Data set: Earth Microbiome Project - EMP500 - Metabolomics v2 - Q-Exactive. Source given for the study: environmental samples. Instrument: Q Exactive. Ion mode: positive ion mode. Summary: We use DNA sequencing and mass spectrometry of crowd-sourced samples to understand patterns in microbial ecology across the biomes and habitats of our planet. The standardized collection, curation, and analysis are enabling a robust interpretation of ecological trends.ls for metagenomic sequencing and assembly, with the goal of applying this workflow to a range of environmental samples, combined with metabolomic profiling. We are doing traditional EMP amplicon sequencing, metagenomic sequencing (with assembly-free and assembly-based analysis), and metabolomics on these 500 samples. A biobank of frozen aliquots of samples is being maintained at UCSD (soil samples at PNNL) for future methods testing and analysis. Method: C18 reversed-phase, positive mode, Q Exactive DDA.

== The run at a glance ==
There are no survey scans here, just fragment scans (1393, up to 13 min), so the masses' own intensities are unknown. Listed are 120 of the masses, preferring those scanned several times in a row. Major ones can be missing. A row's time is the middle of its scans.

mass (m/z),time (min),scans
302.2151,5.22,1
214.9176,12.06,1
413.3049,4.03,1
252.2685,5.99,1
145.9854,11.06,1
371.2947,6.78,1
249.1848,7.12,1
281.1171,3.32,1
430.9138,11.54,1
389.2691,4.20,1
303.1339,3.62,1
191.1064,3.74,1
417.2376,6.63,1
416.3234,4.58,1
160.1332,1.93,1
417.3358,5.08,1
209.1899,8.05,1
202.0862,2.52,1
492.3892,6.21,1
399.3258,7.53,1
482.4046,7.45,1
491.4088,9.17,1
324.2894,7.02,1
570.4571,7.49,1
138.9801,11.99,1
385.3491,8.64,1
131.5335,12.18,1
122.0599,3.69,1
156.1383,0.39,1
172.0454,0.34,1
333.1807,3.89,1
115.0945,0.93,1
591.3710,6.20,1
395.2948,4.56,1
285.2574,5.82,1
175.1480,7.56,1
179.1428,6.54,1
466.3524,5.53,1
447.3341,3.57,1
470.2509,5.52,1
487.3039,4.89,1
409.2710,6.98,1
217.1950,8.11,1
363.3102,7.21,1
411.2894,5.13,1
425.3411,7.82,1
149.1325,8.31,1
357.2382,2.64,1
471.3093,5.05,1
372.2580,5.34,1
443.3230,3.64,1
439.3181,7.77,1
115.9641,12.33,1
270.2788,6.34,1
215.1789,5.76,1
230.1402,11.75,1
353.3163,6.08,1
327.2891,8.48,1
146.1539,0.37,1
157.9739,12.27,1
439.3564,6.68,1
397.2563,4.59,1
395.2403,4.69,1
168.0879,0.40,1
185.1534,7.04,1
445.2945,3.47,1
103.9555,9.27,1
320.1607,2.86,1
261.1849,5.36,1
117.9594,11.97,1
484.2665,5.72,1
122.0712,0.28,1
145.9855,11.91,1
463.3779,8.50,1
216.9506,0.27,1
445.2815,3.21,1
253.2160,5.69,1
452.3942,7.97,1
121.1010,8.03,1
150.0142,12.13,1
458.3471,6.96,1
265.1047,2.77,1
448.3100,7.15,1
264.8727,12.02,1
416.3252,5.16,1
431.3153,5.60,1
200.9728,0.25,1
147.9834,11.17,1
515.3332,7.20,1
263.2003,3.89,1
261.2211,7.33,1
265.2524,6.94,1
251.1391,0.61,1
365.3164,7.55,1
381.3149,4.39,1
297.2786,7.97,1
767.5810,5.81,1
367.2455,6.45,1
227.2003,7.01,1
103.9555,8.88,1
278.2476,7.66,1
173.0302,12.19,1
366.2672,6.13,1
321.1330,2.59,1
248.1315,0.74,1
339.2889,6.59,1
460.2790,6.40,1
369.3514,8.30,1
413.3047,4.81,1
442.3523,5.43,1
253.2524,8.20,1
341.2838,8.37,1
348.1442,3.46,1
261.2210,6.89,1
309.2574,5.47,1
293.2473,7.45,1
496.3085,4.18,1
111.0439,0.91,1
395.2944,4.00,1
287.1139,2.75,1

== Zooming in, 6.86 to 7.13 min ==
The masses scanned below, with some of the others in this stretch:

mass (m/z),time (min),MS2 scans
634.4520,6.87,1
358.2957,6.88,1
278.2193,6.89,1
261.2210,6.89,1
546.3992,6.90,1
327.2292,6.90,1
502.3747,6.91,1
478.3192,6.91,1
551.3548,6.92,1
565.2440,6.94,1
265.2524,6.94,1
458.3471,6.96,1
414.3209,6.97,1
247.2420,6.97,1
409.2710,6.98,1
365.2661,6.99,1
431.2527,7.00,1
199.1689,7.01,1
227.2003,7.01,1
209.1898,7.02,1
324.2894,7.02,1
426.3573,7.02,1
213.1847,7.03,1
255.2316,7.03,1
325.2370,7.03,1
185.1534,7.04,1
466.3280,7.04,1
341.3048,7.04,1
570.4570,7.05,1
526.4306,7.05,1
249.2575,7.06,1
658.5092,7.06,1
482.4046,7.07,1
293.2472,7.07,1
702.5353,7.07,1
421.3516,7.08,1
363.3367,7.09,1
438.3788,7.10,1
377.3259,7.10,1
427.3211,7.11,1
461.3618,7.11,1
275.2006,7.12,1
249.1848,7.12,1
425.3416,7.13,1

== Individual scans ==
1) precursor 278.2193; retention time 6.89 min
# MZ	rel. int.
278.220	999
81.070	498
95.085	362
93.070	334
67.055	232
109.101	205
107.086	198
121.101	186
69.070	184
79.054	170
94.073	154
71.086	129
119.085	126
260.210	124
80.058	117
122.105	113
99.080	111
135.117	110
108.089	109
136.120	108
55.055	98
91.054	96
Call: The ion is C18H29O2+. Confidence 0.98. Likely class: Fatty Acyls. The selected precursor is its M+1 isotope peak.

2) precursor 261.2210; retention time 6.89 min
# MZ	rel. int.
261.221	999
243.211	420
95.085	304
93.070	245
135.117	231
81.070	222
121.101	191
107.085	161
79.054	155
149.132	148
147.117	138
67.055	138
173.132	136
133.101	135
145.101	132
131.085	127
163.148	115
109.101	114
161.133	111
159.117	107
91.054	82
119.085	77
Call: A weak lead: FA 18:3, C18H30O2, [M+H-H2O]+. Confidence 0.54.
Annotated peaks: 261.221: precursor; 243.211: C18H27+ (H2O lost); 173.132: C13H17+ (C5H12O lost); 163.148: C12H19+ (C6H10O lost); 161.133: C12H17+ (C6H12O lost); 159.117: C12H15+ (C6H14O lost); 149.132: C11H17+ (C7H12O lost); 147.117: C11H15+ (C7H14O lost); 145.101: C11H13+ (C7H16O lost); 133.101: C10H13+ (C8H16O lost); 131.085: C10H11+ (C8H18O lost); 119.085: C9H11+ (C9H18O lost); 109.101: C8H13+ (C10H16O lost); 107.085: C8H11+ (C10H18O lost); 95.085: C7H11+ (C11H18O lost); 93.070: C7H9+ (C11H20O lost); 91.054: C7H7+ (C11H22O lost); 81.070: C6H9+ (C12H20O lost); 79.054: C6H7+ (C12H22O lost); 67.055: C5H7+ (C13H22O lost)

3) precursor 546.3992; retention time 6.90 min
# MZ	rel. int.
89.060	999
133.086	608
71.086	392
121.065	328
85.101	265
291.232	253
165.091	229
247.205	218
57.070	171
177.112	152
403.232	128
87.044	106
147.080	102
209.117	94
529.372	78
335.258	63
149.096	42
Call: [M+NH4]+ of C29H52O8; a weak lead is CCCCCCCCCc1ccc(OCCOCCOCCOCCOCCOCCOCCO)cc1 or something close to it. Confidence 0.52.
Annotated peaks: 529.372: C29H53O8+ (NH3 lost); 403.232: C20H35O8+ (C9H21N lost); 291.232: C19H31O2+; 247.205: C17H27O+; 209.117: C12H17O3+; 165.091: C10H13O2+; 149.096: C10H13O+; 147.080: C10H11O+; 121.065: C8H9O+; 87.044: C4H7O2+; 85.101: C6H13+; 71.086: C5H11+; 57.070: C4H9+
Structure candidates for C29H52O8 [M+NH4]+, most likely first: CCCCCCCCCc1ccc(OCCOCCOCCOCCOCCOCCOCCO)cc1 (22%); CCCCCCC(C)(C)c1ccc(OCCOCCOCCOCCOCCOCCOCCO)cc1 (18%); something else (60%)

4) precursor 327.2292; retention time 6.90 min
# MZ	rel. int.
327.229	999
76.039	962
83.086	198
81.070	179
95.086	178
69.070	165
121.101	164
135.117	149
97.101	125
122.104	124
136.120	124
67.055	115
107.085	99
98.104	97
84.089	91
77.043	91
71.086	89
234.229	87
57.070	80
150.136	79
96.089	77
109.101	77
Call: Tentative composition C20H32NaO2+. Another ion of the same compound would help confirm this. Confidence 0.89.
Annotated peaks: 327.229: precursor; 109.101: C8H13+; 107.085: C8H11+; 97.101: C7H13+; 95.086: C7H11+; 83.086: C6H11+; 81.070: C6H9+; 71.086: C5H11+; 69.070: C5H9+; 67.055: C5H7+; 57.070: C4H9+

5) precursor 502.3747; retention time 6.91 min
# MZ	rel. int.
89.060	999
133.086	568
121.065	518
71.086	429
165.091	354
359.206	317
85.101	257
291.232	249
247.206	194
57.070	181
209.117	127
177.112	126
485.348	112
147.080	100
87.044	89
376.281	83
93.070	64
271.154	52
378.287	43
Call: Ion C27H52NO7+, likely [M+NH4]+ of C27H48O7; structure open. Confidence 0.98. Likely class: Benzene and substituted derivatives.
Annotated peaks: 485.348: C27H49O7+ (NH3 lost); 359.206: C18H31O7+ (C9H21N lost); 271.154: C14H23O5+; 247.206: C17H27O+; 209.117: C12H17O3+; 165.091: C10H13O2+; 147.080: C10H11O+; 121.065: C8H9O+; 93.070: C7H9+; 87.044: C4H7O2+; 85.101: C6H13+; 71.086: C5H11+; 57.070: C4H9+
Structure candidates for C27H48O7 [M+NH4]+, most likely first: CCCCCCC(C)(C)c1ccc(OCCOCCOCCOCCOCCOCCO)cc1 (21%); CCCCCCCCCc1ccc(OCCOCCOCCOCCOCCOCCO)cc1 (14%); something else (65%)

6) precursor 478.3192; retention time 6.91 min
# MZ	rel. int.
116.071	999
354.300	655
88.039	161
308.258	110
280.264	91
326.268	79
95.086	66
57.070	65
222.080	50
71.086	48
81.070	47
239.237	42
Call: Tentative composition C24H48NO6S+. Confidence 0.79.
Annotated peaks: 354.300: C21H40NO3+ (C3H8O3S lost); 326.268: C19H36NO3+ (C5H12O3S lost); 308.258: C19H34NO2+; 280.264: C18H34NO+ (C6H14O5S lost); 239.237: C16H31O+; 222.080: C8H16NO4S+; 116.071: C5H10NO2+; 95.086: C7H11+; 88.039: C3H6NO2+; 81.070: C6H9+; 71.086: C5H11+; 57.070: C4H9+

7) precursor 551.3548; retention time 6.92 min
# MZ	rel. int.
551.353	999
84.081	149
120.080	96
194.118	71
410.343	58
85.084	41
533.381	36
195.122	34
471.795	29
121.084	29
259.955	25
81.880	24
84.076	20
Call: Elutes with scan 3, and the two masses fit one molecule, C29H52O8, as [M+NH4]+ there and [M+Na]+ here. Without that clue: Low-mass fragments fit 120.080 C8H10N+, 84.081 C5H10N+. Commonly read as 120.080 (phenylalanine immonium), 84.081 (lysine or pipecolate immonium), though other structures fit.

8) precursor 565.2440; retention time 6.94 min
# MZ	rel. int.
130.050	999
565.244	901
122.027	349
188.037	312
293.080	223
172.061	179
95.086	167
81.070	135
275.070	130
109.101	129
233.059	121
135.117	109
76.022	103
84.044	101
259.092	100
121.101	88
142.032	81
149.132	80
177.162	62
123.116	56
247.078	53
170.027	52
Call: Low-mass fragments fit 172.061 C7H10NO4+, 149.132 C11H17+, 130.050 C5H8NO3+, 123.116 C9H15+, 109.101 C8H13+, 95.086 C7H11+, 84.044 C4H6NO+, 81.070 C6H9+.

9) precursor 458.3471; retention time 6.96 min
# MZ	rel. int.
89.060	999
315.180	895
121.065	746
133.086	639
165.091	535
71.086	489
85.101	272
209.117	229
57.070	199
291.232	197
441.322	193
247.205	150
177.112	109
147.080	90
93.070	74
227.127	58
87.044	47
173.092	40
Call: Ion C25H48NO6+, likely [M+NH4]+ of C25H44O6; structure open. Confidence 0.99.
Annotated peaks: 441.322: C25H45O6+ (NH3 lost); 315.180: C16H27O6+ (C9H21N lost); 247.205: C17H27O+; 227.127: C12H19O4+; 209.117: C12H17O3+; 165.091: C10H13O2+; 147.080: C10H11O+; 121.065: C8H9O+; 93.070: C7H9+; 87.044: C4H7O2+; 85.101: C6H13+; 71.086: C5H11+; 57.070: C4H9+
Structure candidates for C25H44O6 [M+NH4]+, most likely first: CCCCCCC(C)(C)c1ccc(OCCOCCOCCOCCOCCO)cc1 (28%); CCCCCCCCCc1ccc(OCCOCCOCCOCCOCCO)cc1 (14%); something else (58%)

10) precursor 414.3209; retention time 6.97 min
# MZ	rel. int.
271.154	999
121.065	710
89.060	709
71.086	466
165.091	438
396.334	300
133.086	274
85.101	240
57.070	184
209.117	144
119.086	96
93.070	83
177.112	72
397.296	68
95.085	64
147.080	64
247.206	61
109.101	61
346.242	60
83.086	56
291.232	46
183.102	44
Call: [M+NH4]+ of C23H40O5; a weak lead is nonoxynol 4, CCCCCCCCCc1ccc(OCCOCCOCCOCCO)cc1 or something close to it. Confidence 0.51.
Annotated peaks: 271.154: C14H23O5+ (C9H21N lost); 209.117: C12H17O3+; 183.102: C10H15O3+; 165.091: C10H13O2+; 147.080: C10H11O+; 121.065: C8H9O+; 119.086: C9H11+; 109.101: C8H13+; 95.085: C7H11+; 93.070: C7H9+; 85.101: C6H13+; 83.086: C6H11+; 71.086: C5H11+; 57.070: C4H9+

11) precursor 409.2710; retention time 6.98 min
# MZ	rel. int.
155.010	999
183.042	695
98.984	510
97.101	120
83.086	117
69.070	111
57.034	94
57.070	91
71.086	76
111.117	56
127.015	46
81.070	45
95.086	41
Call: Tentative composition C20H42O6P+. Confidence 0.82.
Annotated peaks: 183.042: C5H12O5P+; 155.010: C3H8O5P+; 127.015: C2H8O4P+; 111.117: C8H15+; 98.984: H4O4P+; 97.101: C7H13+; 95.086: C7H11+; 83.086: C6H11+; 81.070: C6H9+; 71.086: C5H11+; 69.070: C5H9+; 57.070: C4H9+; 57.034: C3H5O+

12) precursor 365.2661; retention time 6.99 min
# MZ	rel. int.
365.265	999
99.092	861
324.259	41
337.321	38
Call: Tentative composition C20H38NaO4+. Another ion of the same compound would help confirm this.

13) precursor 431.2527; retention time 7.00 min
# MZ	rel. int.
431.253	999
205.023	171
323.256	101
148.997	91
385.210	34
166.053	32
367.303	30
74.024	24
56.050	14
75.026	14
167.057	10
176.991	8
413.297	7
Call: Ion C20H41NaO6P+, likely [M+Na]+ of C20H41O6P; structure open. Confidence 0.99.
Annotated peaks: 431.253: precursor; 323.256: C18H36NaO3+ (C2H5O3P lost); 205.023: C5H11NaO5P+; 176.991: C3H7NaO5P+; 148.997: C2H7NaO4P+

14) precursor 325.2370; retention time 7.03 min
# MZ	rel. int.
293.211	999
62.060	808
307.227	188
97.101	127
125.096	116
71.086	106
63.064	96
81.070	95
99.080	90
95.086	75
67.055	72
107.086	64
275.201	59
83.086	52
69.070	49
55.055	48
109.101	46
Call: A weak lead: FA 18:3;O2 methyl ester, C19H32O4, [M+H]+. This scan alone may not settle the call. Confidence 0.60.
Annotated peaks: 307.227: C19H31O3+ (H2O lost); 293.211: C18H29O3+ (CH4O lost); 275.201: C18H27O2+; 125.096: C8H13O+; 109.101: C8H13+; 107.086: C8H11+; 99.080: C6H11O+; 97.101: C7H13+; 95.086: C7H11+; 83.086: C6H11+; 81.070: C6H9+; 71.086: C5H11+; 69.070: C5H9+; 67.055: C5H7+; 55.055: C4H7+

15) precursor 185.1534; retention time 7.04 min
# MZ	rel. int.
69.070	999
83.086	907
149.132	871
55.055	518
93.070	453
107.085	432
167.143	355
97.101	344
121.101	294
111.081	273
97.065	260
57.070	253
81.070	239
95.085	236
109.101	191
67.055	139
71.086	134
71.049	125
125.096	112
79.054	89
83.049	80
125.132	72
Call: [M+H]+ of C11H20O2; probably delta-Undecalactone, CCCCCCC1CCCC(=O)O1 or a near isomer. Confidence 0.80.
Annotated peaks: 167.143: C11H19O+ (H2O lost); 149.132: C11H17+ (2 H2O lost); 125.132: C9H17+ (C2H4O2 lost); 125.096: C8H13O+ (C3H8O lost); 111.081: C7H11O+ (C4H10O lost); 109.101: C8H13+ (C3H8O2 lost); 107.085: C8H11+; 97.101: C7H13+ (C4H8O2 lost); 97.065: C6H9O+ (C5H12O lost); 95.085: C7H11+ (C4H10O2 lost); 93.070: C7H9+; 83.086: C6H11+ (C5H10O2 lost); 83.049: C5H7O+ (C6H14O lost); 81.070: C6H9+ (C5H12O2 lost); 79.054: C6H7+; 71.086: C5H11+ (C6H10O2 lost); 71.049: C4H7O+ (C7H14O lost); 69.070: C5H9+ (C6H12O2 lost); 67.055: C5H7+ (C6H14O2 lost); 57.070: C4H9+ (C7H12O2 lost); 55.055: C4H7+ (C7H14O2 lost)
Structure candidates, most likely first: delta-Undecalactone, CCCCCCC1CCCC(=O)O1 as [M+H]+ (25%); 11-hydroxyundecanoic acid, O=C(O)CCCCCCCCCCO as [M+H-H2O]+ (6%); CCCCCCC1(C)CCC(=O)O1 as [M+H]+ (4%); something else (65%)

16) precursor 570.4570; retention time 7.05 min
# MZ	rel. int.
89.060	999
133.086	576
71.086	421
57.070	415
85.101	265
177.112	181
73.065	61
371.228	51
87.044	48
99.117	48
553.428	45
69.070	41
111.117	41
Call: [M+NH4]+ of C29H60O9; a weak lead is CCCCCCCCCCCCCOCCOCCOCCOCCOCCOCCOCCOCCO or something close to it. Confidence 0.52. Likely class: Organooxygen compounds.
Annotated peaks: 371.228: C16H35O9+ (C13H29N lost); 177.112: C8H17O4+; 133.086: C6H13O3+; 111.117: C8H15+; 99.117: C7H15+; 89.060: C4H9O2+; 87.044: C4H7O2+; 85.101: C6H13+; 73.065: C4H9O+; 71.086: C5H11+; 69.070: C5H9+; 57.070: C4H9+
Structure candidates for C29H60O9 [M+NH4]+, most likely first: CCCCCCCCCCCCCOCCOCCOCCOCCOCCOCCOCCOCCO (41%); CC(C)CCCCCCCCCCOCCOCCOCCOCCOCCOCCOCCOCCO (10%); something else (49%)

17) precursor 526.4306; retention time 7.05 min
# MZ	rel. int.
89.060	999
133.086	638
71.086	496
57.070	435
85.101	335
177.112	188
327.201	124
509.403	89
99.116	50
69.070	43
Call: [M+NH4]+ of C27H56O8; a weak lead is CCCCCCCCCCCCCOCCOCCOCCOCCOCCOCCOCCO or something close to it. Confidence 0.69. Likely class: Organooxygen compounds.
Annotated peaks: 509.403: C27H57O8+ (NH3 lost); 327.201: C14H31O8+ (C13H29N lost); 99.116: C7H15+; 85.101: C6H13+; 71.086: C5H11+; 69.070: C5H9+; 57.070: C4H9+

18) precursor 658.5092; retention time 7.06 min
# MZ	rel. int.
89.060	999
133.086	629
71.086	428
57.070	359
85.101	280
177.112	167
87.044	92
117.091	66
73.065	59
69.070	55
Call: [M+NH4]+ of C33H68O11; a weak lead is C13-Alcohol-10-ethoxylate, CCCCCCCCCCCCCOCCOCCOCCOCCOCCOCCOCCOCCOCCOCCO or something close to it. Confidence 0.53.
Annotated peaks: 177.112: C8H17O4+; 133.086: C6H13O3+; 117.091: C6H13O2+; 89.060: C4H9O2+; 87.044: C4H7O2+; 85.101: C6H13+; 73.065: C4H9O+; 71.086: C5H11+; 69.070: C5H9+; 57.070: C4H9+
Structure candidates for C33H68O11 [M+NH4]+, most likely first: C13-Alcohol-10-ethoxylate, CCCCCCCCCCCCCOCCOCCOCCOCCOCCOCCOCCOCCOCCOCCO (38%); CC(C)CCCCCCCCCCOCCOCCOCCOCCOCCOCCOCCOCCOCCOCCO (4%); something else (58%)

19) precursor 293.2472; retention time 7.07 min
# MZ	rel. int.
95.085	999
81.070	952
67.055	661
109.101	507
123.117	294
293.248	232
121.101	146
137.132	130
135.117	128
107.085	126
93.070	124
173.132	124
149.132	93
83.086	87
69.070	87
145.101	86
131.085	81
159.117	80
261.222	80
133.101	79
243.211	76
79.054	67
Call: A weak lead: FA 18:3 methyl ester, C19H32O2, [M+H]+. Confidence 0.59.
Annotated peaks: 293.248: precursor; 261.222: C18H29O+ (CH4O lost); 243.211: C18H27+; 159.117: C12H15+; 149.132: C11H17+ (C8H16O2 lost); 145.101: C11H13+; 137.132: C10H17+ (C9H16O2 lost); 133.101: C10H13+ (C9H20O2 lost); 131.085: C10H11+; 123.117: C9H15+ (C10H18O2 lost); 109.101: C8H13+ (C11H20O2 lost); 107.085: C8H11+ (C11H22O2 lost); 95.085: C7H11+ (C12H22O2 lost); 93.070: C7H9+; 83.086: C6H11+; 81.070: C6H9+; 79.054: C6H7+; 69.070: C5H9+; 67.055: C5H7+

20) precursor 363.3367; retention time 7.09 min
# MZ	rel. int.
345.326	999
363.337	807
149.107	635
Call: Ion C23H43N2O+, likely [M+H]+ of C23H42N2O; structure open. Confidence 0.95.
Annotated peaks: 363.337: precursor; 345.326: C23H41N2+ (H2O lost); 149.107: C9H13N2+

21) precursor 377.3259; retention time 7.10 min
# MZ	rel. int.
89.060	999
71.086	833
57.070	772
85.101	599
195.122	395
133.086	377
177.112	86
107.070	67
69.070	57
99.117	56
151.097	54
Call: [M+H]+ of C21H44O5; a weak lead is 2-[2-[2-(2-tridecoxyethoxy)ethoxy]ethoxy]ethanol, CCCCCCCCCCCCCOCCOCCOCCOCCO or something close to it. Confidence 0.58.
Annotated peaks: 195.122: C8H19O5+ (C13H26 lost); 151.097: C6H15O4+; 107.070: C4H11O3+; 99.117: C7H15+; 85.101: C6H13+; 71.086: C5H11+; 69.070: C5H9+; 57.070: C4H9+

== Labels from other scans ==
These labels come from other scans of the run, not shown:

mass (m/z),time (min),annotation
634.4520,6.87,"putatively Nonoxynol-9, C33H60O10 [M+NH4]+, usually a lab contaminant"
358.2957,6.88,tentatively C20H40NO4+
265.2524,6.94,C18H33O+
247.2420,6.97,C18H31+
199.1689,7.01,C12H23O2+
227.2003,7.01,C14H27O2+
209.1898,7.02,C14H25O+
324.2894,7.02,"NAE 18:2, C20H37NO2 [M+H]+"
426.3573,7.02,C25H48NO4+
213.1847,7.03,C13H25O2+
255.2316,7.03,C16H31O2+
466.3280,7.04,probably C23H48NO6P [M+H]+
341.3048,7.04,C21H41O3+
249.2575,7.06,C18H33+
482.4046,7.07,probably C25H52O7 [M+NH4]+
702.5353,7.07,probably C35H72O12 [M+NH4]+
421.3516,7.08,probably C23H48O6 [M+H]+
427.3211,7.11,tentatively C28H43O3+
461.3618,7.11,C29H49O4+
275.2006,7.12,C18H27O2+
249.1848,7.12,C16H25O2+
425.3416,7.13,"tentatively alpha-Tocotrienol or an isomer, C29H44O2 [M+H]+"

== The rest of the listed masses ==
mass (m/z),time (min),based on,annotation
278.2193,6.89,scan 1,perhaps an isotope peak of C18H29O2+
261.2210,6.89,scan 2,"tentatively FA 18:3, C18H30O2 [M+H-H2O]+"
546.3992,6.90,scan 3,"tentatively CCCCCCCCCc1ccc(OCCOCCOCCOCCOCCOCCOCCO)cc1 or an isomer, C29H52O8 [M+NH4]+, usually a lab contaminant"
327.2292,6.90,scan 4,tentatively C20H32NaO2+
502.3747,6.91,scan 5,"probably C27H48O7 [M+NH4]+, in a PEG-type series, so probably a contaminant"
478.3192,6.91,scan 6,tentatively C24H48NO6S+
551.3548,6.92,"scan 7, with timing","probably [M+Na]+ of the molecule that gives 546.3992 (tentatively CCCCCCCCCc1ccc(OCCOCCOCCOCCOCCOCCOCCO)cc1 or an isomer), usually a lab contaminant"
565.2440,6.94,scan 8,unlabelled
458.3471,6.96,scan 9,"probably C25H44O6 [M+NH4]+, in a PEG-type series, so probably a contaminant"
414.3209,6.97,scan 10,"tentatively nonoxynol 4 or an isomer, C23H40O5 [M+NH4]+, usually a lab contaminant"
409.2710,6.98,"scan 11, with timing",probably [M+H]+ of the molecule that gives 431.2527 (C20H41O6P)
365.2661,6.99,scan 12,tentatively C20H38NaO4+
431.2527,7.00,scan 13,probably C20H41O6P [M+Na]+
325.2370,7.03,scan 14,"tentatively FA 18:3;O2 methyl ester, C19H32O4 [M+H]+"
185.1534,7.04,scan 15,"likely delta-Undecalactone or an isomer, C11H20O2 [M+H]+"
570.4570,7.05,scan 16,"tentatively CCCCCCCCCCCCCOCCOCCOCCOCCOCCOCCOCCOCCO or an isomer, C29H60O9 [M+NH4]+, usually a lab contaminant"
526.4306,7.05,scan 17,"tentatively CCCCCCCCCCCCCOCCOCCOCCOCCOCCOCCOCCO or an isomer, C27H56O8 [M+NH4]+, usually a lab contaminant"
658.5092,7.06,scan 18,"tentatively C13-Alcohol-10-ethoxylate or an isomer, C33H68O11 [M+NH4]+, usually a lab contaminant"
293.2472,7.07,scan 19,"tentatively FA 18:3 methyl ester, C19H32O2 [M+H]+"
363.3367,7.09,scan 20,probably C23H42N2O [M+H]+
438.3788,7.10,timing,probably [M+NH4]+ of the molecule that gives 421.3516 (C23H48O6)
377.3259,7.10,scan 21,"tentatively 2-[2-[2-(2-tridecoxyethoxy)ethoxy]ethoxy]ethanol or an isomer, C21H44O5 [M+H]+, usually a lab contaminant"

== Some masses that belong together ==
- At 6.90 min, 2 masses probably come from one molecule, tentatively CCCCCCCCCc1ccc(OCCOCCOCCOCCOCCOCCOCCO)cc1 or an isomer (C29H52O8), usually a lab contaminant: 546.3992 [M+NH4]+ and 551.3548 [M+Na]+.
- At 7.00 min, 2 masses probably come from one molecule, C20H41O6P: 431.2527 [M+Na]+ and 409.2710 [M+H]+.
- At 7.08 min, 2 masses probably come from one molecule, C23H48O6: 421.3516 [M+H]+ and 438.3788 [M+NH4]+.